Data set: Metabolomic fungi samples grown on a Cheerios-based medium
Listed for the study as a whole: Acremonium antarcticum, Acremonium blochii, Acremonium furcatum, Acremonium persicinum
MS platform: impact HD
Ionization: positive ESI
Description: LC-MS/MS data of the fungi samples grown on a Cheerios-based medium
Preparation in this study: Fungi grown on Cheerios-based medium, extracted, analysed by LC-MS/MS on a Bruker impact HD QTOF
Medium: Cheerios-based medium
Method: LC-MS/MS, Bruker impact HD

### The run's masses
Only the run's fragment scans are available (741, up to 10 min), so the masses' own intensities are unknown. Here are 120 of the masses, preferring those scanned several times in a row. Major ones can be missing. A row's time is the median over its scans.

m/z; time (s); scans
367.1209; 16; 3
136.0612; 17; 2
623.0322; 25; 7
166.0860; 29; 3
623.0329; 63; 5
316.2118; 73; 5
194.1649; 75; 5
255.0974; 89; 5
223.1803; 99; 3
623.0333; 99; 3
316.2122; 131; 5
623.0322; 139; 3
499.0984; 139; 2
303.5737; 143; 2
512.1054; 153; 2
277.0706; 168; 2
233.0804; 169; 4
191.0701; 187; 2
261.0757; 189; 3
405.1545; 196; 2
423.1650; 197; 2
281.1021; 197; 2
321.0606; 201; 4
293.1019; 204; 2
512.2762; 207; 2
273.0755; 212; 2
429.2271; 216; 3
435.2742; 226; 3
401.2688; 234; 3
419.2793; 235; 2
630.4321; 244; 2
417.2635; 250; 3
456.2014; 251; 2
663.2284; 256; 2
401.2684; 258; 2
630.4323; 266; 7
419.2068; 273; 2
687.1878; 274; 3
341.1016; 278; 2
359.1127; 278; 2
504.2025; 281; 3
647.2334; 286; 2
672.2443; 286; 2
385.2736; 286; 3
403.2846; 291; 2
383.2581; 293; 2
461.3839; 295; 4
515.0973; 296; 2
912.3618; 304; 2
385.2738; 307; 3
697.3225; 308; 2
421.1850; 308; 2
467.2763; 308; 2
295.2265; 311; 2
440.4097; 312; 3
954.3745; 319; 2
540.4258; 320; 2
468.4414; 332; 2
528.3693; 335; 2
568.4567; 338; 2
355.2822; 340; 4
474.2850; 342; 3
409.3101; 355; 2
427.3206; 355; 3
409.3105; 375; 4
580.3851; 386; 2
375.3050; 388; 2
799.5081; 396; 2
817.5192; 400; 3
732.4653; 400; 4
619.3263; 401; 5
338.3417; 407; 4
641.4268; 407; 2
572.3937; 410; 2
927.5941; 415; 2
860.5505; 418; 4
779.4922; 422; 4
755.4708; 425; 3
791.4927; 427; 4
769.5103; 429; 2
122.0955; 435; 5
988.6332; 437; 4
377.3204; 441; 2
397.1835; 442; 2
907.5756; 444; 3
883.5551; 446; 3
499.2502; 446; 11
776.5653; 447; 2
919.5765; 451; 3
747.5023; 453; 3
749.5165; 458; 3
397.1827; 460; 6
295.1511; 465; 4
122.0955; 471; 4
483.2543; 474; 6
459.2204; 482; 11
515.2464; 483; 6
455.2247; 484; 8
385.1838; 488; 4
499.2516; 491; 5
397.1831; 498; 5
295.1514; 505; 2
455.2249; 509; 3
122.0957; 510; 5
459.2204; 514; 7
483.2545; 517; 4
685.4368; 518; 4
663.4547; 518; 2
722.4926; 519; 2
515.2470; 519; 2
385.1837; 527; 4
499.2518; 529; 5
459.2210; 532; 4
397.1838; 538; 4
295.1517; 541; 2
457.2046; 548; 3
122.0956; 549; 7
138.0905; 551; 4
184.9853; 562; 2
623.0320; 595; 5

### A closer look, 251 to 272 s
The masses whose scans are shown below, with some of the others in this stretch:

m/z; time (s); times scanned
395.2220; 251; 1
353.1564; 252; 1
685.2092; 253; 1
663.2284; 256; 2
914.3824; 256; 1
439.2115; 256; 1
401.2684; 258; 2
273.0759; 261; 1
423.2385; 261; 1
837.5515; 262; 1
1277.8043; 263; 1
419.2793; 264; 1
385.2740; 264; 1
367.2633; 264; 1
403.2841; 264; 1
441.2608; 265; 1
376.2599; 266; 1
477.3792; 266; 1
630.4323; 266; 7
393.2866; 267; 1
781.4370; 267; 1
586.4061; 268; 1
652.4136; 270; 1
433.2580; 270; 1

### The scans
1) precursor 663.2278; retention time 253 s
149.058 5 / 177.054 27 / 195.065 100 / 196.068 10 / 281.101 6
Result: Best ion formula, uncertain: C32H39O15+. Confidence 0.51.
Assigned peaks:
149.058 C9H9O2+
177.054 C10H9O3+
195.065 C10H11O4+
281.101 C14H17O6+

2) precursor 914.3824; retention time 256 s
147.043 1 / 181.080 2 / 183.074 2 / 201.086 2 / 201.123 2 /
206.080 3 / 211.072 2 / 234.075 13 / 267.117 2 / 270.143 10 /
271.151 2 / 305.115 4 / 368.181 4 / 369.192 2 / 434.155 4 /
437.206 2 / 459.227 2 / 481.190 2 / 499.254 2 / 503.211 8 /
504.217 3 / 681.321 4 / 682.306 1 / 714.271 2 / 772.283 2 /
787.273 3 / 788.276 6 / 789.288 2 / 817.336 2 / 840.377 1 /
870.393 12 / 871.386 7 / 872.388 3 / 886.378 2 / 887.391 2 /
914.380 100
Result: Mass differences fit C2H2O3 to 840.377.

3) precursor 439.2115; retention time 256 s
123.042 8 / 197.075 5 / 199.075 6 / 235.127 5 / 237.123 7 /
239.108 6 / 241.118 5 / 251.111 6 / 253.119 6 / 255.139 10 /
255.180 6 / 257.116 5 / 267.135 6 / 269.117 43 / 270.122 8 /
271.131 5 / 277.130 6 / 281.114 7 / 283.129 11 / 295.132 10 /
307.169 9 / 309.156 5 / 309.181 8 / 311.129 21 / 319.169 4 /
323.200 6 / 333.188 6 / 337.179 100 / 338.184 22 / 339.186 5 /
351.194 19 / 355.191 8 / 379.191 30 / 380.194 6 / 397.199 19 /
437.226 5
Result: Best ion formula, uncertain: C26H31O6+. Another ion of the same compound would help confirm this. Confidence 0.64.
Assigned peaks:
199.075 C13H11O2+
257.116 C16H17O3+ (C10H14O3 lost)
269.117 C17H17O3+ (C9H14O3 lost)
271.131 C17H19O3+ (C9H12O3 lost)
295.132 C19H19O3+ (C7H12O3 lost)
307.169 C21H23O2+ (C5H8O4 lost)
319.169 C22H23O2+ (C4H8O4 lost)
323.200 C22H27O2+ (C4H4O4 lost)
337.179 C22H25O3+ (C4H6O3 lost)
351.194 C23H27O3+ (C3H4O3 lost)
397.199 C24H29O5+ (C2H2O lost)

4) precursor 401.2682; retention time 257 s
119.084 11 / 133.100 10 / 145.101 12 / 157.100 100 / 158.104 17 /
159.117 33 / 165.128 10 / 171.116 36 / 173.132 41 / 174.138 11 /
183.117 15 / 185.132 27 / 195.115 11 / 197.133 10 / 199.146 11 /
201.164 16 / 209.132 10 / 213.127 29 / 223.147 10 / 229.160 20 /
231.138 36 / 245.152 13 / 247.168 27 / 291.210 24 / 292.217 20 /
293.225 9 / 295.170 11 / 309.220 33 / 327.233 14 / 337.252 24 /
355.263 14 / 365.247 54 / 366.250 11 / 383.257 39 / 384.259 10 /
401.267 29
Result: Ion formula C25H37O4+; adduct and structure open. Confidence 1.00.
Assigned peaks:
119.084 C9H11+
133.100 C10H13+
145.101 C11H13+
157.100 C12H13+
159.117 C12H15+
171.116 C13H15+
173.132 C13H17+
183.117 C14H15+
185.132 C14H17+
195.115 C15H15+
201.164 C15H21+
209.132 C16H17+ (C9H20O4 lost)
213.127 C15H17O+ (C10H20O3 lost)
223.147 C17H19+ (C8H18O4 lost)
245.152 C16H21O2+ (C9H16O2 lost)
247.168 C16H23O2+ (C9H14O2 lost)
291.210 C22H27+
292.217 C22H28+•
293.225 C22H29+ (C3H8O4 lost)
309.220 C22H29O+ (C3H8O3 lost)
337.252 C24H33O+ (CH2O2 + H2O lost)
355.263 C24H35O2+ (CH2O2 lost)
365.247 C25H33O2+ (2 H2O lost)
383.257 C25H35O3+ (H2O lost)
401.267 C25H37O4+ (precursor)

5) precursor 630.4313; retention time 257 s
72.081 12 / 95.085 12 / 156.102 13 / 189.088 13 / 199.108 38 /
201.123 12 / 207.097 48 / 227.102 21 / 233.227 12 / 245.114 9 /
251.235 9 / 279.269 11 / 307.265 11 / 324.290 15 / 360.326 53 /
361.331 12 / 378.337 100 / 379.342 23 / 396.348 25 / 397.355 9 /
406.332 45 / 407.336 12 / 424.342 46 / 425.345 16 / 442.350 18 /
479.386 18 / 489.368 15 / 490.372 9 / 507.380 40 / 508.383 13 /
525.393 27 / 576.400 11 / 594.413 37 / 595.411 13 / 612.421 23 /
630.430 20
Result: Small ions: 156.102 C8H14NO2+, 95.085 C7H11+, 72.081 C4H10N+.

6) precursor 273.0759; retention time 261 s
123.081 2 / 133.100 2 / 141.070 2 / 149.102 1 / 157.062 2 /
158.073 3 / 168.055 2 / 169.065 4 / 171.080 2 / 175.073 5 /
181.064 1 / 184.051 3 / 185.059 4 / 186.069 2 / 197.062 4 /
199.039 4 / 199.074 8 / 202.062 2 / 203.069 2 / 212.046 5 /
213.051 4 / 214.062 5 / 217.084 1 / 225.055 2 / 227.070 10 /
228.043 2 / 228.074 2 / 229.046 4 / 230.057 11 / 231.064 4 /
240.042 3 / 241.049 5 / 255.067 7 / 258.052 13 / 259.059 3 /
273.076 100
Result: C15H13O5+; most likely C15H12O5 as [M+H]+. No structure assigned. Confidence 0.99.
Assigned peaks:
141.070 C11H9+ (C4H4O5 lost)
158.073 C11H10O+•
168.055 C12H8O+•
169.065 C12H9O+ (C3H4O4 lost)
171.080 C12H11O+ (C3H2O4 lost)
181.064 C13H9O+ (C2H4O4 lost)
184.051 C12H8O2+•
185.059 C12H9O2+ (C3H4O3 lost)
199.039 C12H7O3+ (C3H6O2 lost)
199.074 C13H11O2+ (C2H2O3 lost)
202.062 C12H10O3+•
203.069 C12H11O3+ (C3H2O2 lost)
212.046 C13H8O3+•
214.062 C13H10O3+•
225.055 C14H9O3+ (CH4O2 lost)
227.070 C14H11O3+ (CH2O2 lost)
230.057 C13H10O4+•
231.064 C13H11O4+ (C2H2O lost)
240.042 C14H8O4+•
241.049 C14H9O4+ (CH4O lost)
258.052 C14H10O5+•
259.059 C14H11O5+ (CH2 lost)
273.076 C15H13O5+ (precursor)
Candidates for C15H12O5 [M+H]+, with the chance of each:
alternariol monomethyl ether, COc1cc(O)c2c(=O)oc3cc(O)cc(C)c3c2c1 (0.20)
Toralactone, COc1cc(O)c2c(O)c3c(=O)oc(C)cc3cc2c1 (0.04)
something else (0.76)

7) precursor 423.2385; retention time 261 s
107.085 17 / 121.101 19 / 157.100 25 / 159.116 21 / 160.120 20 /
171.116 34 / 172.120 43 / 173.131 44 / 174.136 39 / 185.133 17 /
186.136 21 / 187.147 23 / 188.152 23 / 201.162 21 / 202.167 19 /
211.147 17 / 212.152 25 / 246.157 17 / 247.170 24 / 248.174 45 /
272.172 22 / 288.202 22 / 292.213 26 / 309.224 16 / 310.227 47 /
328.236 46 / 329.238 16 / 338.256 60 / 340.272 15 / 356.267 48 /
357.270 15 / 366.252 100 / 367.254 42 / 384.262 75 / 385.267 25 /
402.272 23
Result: Small ions: 171.116 C13H15+, 159.116 C12H15+, 157.100 C12H13+, 121.101 C9H13+, 107.085 C8H11+.

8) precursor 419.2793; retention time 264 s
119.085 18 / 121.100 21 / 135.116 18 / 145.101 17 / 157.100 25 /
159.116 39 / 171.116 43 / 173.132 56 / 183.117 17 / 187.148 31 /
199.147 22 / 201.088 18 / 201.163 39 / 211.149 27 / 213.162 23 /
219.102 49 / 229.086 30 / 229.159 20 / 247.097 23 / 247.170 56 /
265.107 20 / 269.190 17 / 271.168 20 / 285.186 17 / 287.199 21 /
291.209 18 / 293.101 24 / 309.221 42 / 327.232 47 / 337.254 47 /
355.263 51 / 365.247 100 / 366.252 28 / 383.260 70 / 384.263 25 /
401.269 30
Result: Ion formula C25H39O5+; adduct and structure open. Confidence 1.00.
Assigned peaks:
119.085 C9H11+
135.116 C10H15+
145.101 C11H13+
157.100 C12H13+
159.116 C12H15+
171.116 C13H15+
173.132 C13H17+
183.117 C14H15+
187.148 C14H19+
199.147 C15H19+
201.163 C15H21+
213.162 C16H21+
219.102 C13H15O3+
269.190 C19H25O+ (C6H14O4 lost)
271.168 C18H23O2+ (C7H16O3 lost)
287.199 C19H27O2+ (C6H12O3 lost)
291.209 C22H27+
309.221 C22H29O+
327.232 C22H31O2+ (C3H8O3 lost)
355.263 C24H35O2+ (CH2O2 + H2O lost)
365.247 C25H33O2+ (3 H2O lost)

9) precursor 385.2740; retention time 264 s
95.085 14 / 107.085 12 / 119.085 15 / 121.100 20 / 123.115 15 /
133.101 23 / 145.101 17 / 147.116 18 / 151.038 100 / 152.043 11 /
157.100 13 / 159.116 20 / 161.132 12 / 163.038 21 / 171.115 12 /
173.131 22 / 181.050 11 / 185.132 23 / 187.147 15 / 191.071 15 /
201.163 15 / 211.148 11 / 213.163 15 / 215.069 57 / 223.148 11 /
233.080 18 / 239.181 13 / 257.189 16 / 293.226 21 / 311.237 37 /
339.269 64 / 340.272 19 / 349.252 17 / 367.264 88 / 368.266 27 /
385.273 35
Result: Ion formula C25H37O3+; adduct and structure open. Confidence 0.92.
Assigned peaks:
95.085 C7H11+
107.085 C8H11+
119.085 C9H11+
121.100 C9H13+
133.101 C10H13+
145.101 C11H13+
147.116 C11H15+
151.038 C8H7O3+
157.100 C12H13+
159.116 C12H15+
161.132 C12H17+
163.038 C9H7O3+
171.115 C13H15+
173.131 C13H17+
185.132 C14H17+
187.147 C14H19+ (C11H18O3 lost)
201.163 C15H21+ (C10H16O3 lost)
213.163 C16H21+ (C9H16O3 lost)
215.069 C13H11O3+ (C12H26 lost)
257.189 C18H25O+ (C7H12O2 lost)
293.226 C22H29+ (C3H8O3 lost)
311.237 C22H31O+ (C3H6O2 lost)
349.252 C25H33O+ (2 H2O lost)
385.273 C25H37O3+ (precursor)

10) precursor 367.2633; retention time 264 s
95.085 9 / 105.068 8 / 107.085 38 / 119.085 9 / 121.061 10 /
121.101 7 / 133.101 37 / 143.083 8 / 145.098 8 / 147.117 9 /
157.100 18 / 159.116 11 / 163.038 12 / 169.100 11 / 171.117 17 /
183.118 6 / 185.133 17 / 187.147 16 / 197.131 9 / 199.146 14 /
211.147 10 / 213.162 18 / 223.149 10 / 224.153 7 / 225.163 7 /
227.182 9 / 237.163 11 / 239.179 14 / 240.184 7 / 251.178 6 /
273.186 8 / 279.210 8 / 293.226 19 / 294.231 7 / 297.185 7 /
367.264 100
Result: Best ion formula, uncertain: C25H35O2+. Confidence 0.64.
Assigned peaks:
95.085 C7H11+
107.085 C8H11+
119.085 C9H11+
121.101 C9H13+
133.101 C10H13+
147.117 C11H15+
157.100 C12H13+
159.116 C12H15+
169.100 C13H13+ (C12H22O2 lost)
171.117 C13H15+ (C12H20O2 lost)
187.147 C14H19+ (C11H16O2 lost)
197.131 C15H17+ (C10H18O2 lost)
211.147 C16H19+ (C9H16O2 lost)
213.162 C16H21+ (C9H14O2 lost)
225.163 C17H21+ (C8H14O2 lost)
237.163 C18H21+ (C7H14O2 lost)
239.179 C18H23+ (C7H12O2 lost)
251.178 C19H23+ (C6H12O2 lost)
279.210 C21H27+ (C4H8O2 lost)
293.226 C22H29+ (C3H6O2 lost)
297.185 C20H25O2+ (C5H10 lost)
367.264 C25H35O2+ (precursor)

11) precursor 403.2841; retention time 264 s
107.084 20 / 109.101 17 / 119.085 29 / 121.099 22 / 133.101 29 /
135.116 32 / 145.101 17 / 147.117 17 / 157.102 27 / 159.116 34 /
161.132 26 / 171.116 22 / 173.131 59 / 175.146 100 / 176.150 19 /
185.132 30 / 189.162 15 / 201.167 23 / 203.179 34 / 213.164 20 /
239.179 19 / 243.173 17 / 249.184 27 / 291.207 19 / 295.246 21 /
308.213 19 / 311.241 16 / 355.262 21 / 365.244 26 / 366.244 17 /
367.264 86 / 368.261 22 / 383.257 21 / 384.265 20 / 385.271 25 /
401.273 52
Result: Ion formula C25H39O4+; adduct and structure open.

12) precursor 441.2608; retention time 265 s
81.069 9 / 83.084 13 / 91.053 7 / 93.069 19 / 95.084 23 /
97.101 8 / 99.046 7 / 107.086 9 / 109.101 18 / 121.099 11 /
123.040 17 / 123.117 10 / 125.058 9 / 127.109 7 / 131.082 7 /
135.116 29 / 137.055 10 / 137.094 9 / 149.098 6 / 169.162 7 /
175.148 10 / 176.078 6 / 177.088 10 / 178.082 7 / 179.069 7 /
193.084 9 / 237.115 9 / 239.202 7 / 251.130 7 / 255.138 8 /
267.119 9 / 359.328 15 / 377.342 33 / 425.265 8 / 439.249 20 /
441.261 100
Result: Best ion formula, uncertain: C25H38NaO5+.

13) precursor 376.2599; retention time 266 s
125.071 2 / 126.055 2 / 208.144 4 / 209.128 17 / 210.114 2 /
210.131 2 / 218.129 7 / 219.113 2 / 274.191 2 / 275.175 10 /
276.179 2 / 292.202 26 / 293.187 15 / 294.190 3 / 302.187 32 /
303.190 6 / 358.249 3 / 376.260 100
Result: Likely CC(C)(C)C(=O)Nc1cc(NC(=O)C(C)(C)C)cc(NC(=O)C(C)(C)C)c1 (C21H33N3O3, [M+H]+). Confidence 0.71.
Assigned peaks:
125.071 C6H9N2O+
126.055 C6H8NO2+
208.144 C11H18N3O+ (C10H16O2 lost)
209.128 C11H17N2O2+ (C10H17NO lost)
218.129 C14H18O2+•
274.191 C16H24N3O+ (C5H10O2 lost)
275.175 C16H23N2O2+ (C5H11NO lost)
293.187 C19H23N3+•
302.187 C19H26O3+•
358.249 C21H32N3O2+ (H2O lost)
376.260 C21H34N3O3+ (precursor)
Candidates for C21H33N3O3 [M+H]+, with the chance of each:
CC(C)(C)C(=O)Nc1cc(NC(=O)C(C)(C)C)cc(NC(=O)C(C)(C)C)c1 (0.71)
something else (0.29)

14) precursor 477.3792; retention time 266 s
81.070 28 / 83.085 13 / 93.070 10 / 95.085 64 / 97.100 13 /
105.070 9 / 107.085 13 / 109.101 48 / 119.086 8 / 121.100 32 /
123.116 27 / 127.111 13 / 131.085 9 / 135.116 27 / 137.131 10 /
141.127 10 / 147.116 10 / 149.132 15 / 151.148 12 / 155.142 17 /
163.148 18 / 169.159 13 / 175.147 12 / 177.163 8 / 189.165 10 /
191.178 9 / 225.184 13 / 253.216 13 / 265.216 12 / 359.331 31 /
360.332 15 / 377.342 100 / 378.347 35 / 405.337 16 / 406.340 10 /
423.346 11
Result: C26H53O7+; most likely C26H52O7 as [M+H]+. No structure assigned. Confidence 0.90.
Assigned peaks:
81.070 C6H9+
83.085 C6H11+
93.070 C7H9+
95.085 C7H11+
97.100 C7H13+
105.070 C8H9+
107.085 C8H11+
109.101 C8H13+
121.100 C9H13+
123.116 C9H15+
127.111 C8H15O+
131.085 C10H11+
135.116 C10H15+
137.131 C10H17+
141.127 C9H17O+
147.116 C11H15+
149.132 C11H17+
151.148 C11H19+
155.142 C10H19O+
163.148 C12H19+
175.147 C13H19+
177.163 C13H21+
191.178 C14H23+
225.184 C14H25O2+
423.346 C26H47O4+ (3 H2O lost)

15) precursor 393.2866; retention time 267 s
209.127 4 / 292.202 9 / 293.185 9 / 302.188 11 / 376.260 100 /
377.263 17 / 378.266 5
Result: Appears at about the same time as scan 13, and together they fit one molecule, C21H33N3O3, as [M+H]+ there and [M+NH4]+ here. Tentatively CC(C)(C)C(=O)Nc1cc(NC(=O)C(C)(C)C)cc(NC(=O)C(C)(C)C)c1 (C21H33N3O3, [M+NH4]+). Confidence 0.67.
Assigned peaks:
209.127 C11H17N2O2+ (C10H20N2O lost)
293.185 C16H25N2O3+ (C5H12N2 lost)
376.260 C21H34N3O3+ (NH3 lost)
Candidates for C21H33N3O3 [M+NH4]+, with the chance of each:
CC(C)(C)C(=O)Nc1cc(NC(=O)C(C)(C)C)cc(NC(=O)C(C)(C)C)c1 (0.67)
N-[3,5-bis(2-methylbutanoylamino)phenyl]-2-methylbutanamide, CCC(C)C(=O)Nc1cc(NC(=O)C(C)CC)cc(NC(=O)C(C)CC)c1 (0.05)
something else (0.28)

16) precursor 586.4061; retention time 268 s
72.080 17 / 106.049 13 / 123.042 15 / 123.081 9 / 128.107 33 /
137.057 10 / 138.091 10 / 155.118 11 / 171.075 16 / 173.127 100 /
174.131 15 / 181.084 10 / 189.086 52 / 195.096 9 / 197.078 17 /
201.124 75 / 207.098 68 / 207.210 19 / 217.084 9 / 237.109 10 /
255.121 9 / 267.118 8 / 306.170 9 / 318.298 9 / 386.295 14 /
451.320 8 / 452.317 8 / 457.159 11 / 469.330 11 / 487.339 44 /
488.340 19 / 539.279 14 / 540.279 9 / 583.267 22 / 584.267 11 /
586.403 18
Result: Small ions: 155.118 C8H15N2O+, 138.091 C8H12NO+, 128.107 C7H14NO+, 123.081 C8H11O+, 106.049 C3H8NO3+, 72.080 C4H10N+.

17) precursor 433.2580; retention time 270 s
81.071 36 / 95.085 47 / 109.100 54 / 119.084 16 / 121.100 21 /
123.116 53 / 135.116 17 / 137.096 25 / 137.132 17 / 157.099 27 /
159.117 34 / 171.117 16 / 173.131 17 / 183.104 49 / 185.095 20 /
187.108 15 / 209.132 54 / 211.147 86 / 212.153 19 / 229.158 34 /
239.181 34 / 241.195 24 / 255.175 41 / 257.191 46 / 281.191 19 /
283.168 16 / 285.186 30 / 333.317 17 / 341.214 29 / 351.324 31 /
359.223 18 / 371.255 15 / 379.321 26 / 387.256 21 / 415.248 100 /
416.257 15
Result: Ion formula C25H37O6+; adduct and structure open. Confidence 0.99.
Assigned peaks:
95.085 C7H11+
109.100 C8H13+
121.100 C9H13+
123.116 C9H15+
135.116 C10H15+
137.096 C9H13O+
137.132 C10H17+
159.117 C12H15+
171.117 C13H15+
173.131 C13H17+
185.095 C13H13O+
209.132 C16H17+
211.147 C16H19+
229.158 C16H21O+
241.195 C18H25+ (C7H12O6 lost)
283.168 C19H23O2+ (C6H14O4 lost)
371.255 C24H35O3+ (CH2O3 lost)
415.248 C25H35O5+ (H2O lost)

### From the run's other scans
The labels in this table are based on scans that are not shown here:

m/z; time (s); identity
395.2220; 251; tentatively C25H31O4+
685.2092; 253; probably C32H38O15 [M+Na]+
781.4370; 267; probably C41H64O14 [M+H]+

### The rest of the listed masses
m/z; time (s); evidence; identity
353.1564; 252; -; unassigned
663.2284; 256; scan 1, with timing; probably [M+H]+ of the molecule that gives 685.2092 (C32H38O15)
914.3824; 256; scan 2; unassigned
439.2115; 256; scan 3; tentatively C26H31O6+
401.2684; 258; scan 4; C25H37O4+
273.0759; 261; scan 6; probably C15H12O5 [M+H]+
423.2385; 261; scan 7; unassigned
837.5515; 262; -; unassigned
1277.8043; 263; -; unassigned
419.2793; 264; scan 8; C25H39O5+
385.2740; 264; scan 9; C25H37O3+
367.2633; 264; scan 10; tentatively C25H35O2+
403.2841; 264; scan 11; probably C25H39O4+
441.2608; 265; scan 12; tentatively C25H38NaO5+
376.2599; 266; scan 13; likely CC(C)(C)C(=O)Nc1cc(NC(=O)C(C)(C)C)cc(NC(=O)C(C)(C)C)c1, C21H33N3O3 [M+H]+, usually a lab contaminant
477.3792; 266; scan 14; probably C26H52O7 [M+H]+
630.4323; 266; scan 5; unassigned
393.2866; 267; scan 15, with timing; probably [M+NH4]+ of the molecule that gives 376.2599 (C21H33N3O3), usually a lab contaminant
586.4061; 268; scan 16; unassigned
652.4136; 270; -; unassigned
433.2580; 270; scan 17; C25H37O6+

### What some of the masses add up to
- At 253 s, 2 masses probably come from one molecule, C32H38O15: 685.2092 [M+Na]+ and 663.2284 [M+H]+.
- At 266 s, 2 masses probably come from one molecule, likely CC(C)(C)C(=O)Nc1cc(NC(=O)C(C)(C)C)cc(NC(=O)C(C)(C)C)c1 (C21H33N3O3), usually a lab contaminant: 376.2599 [M+H]+ and 393.2866 [M+NH4]+.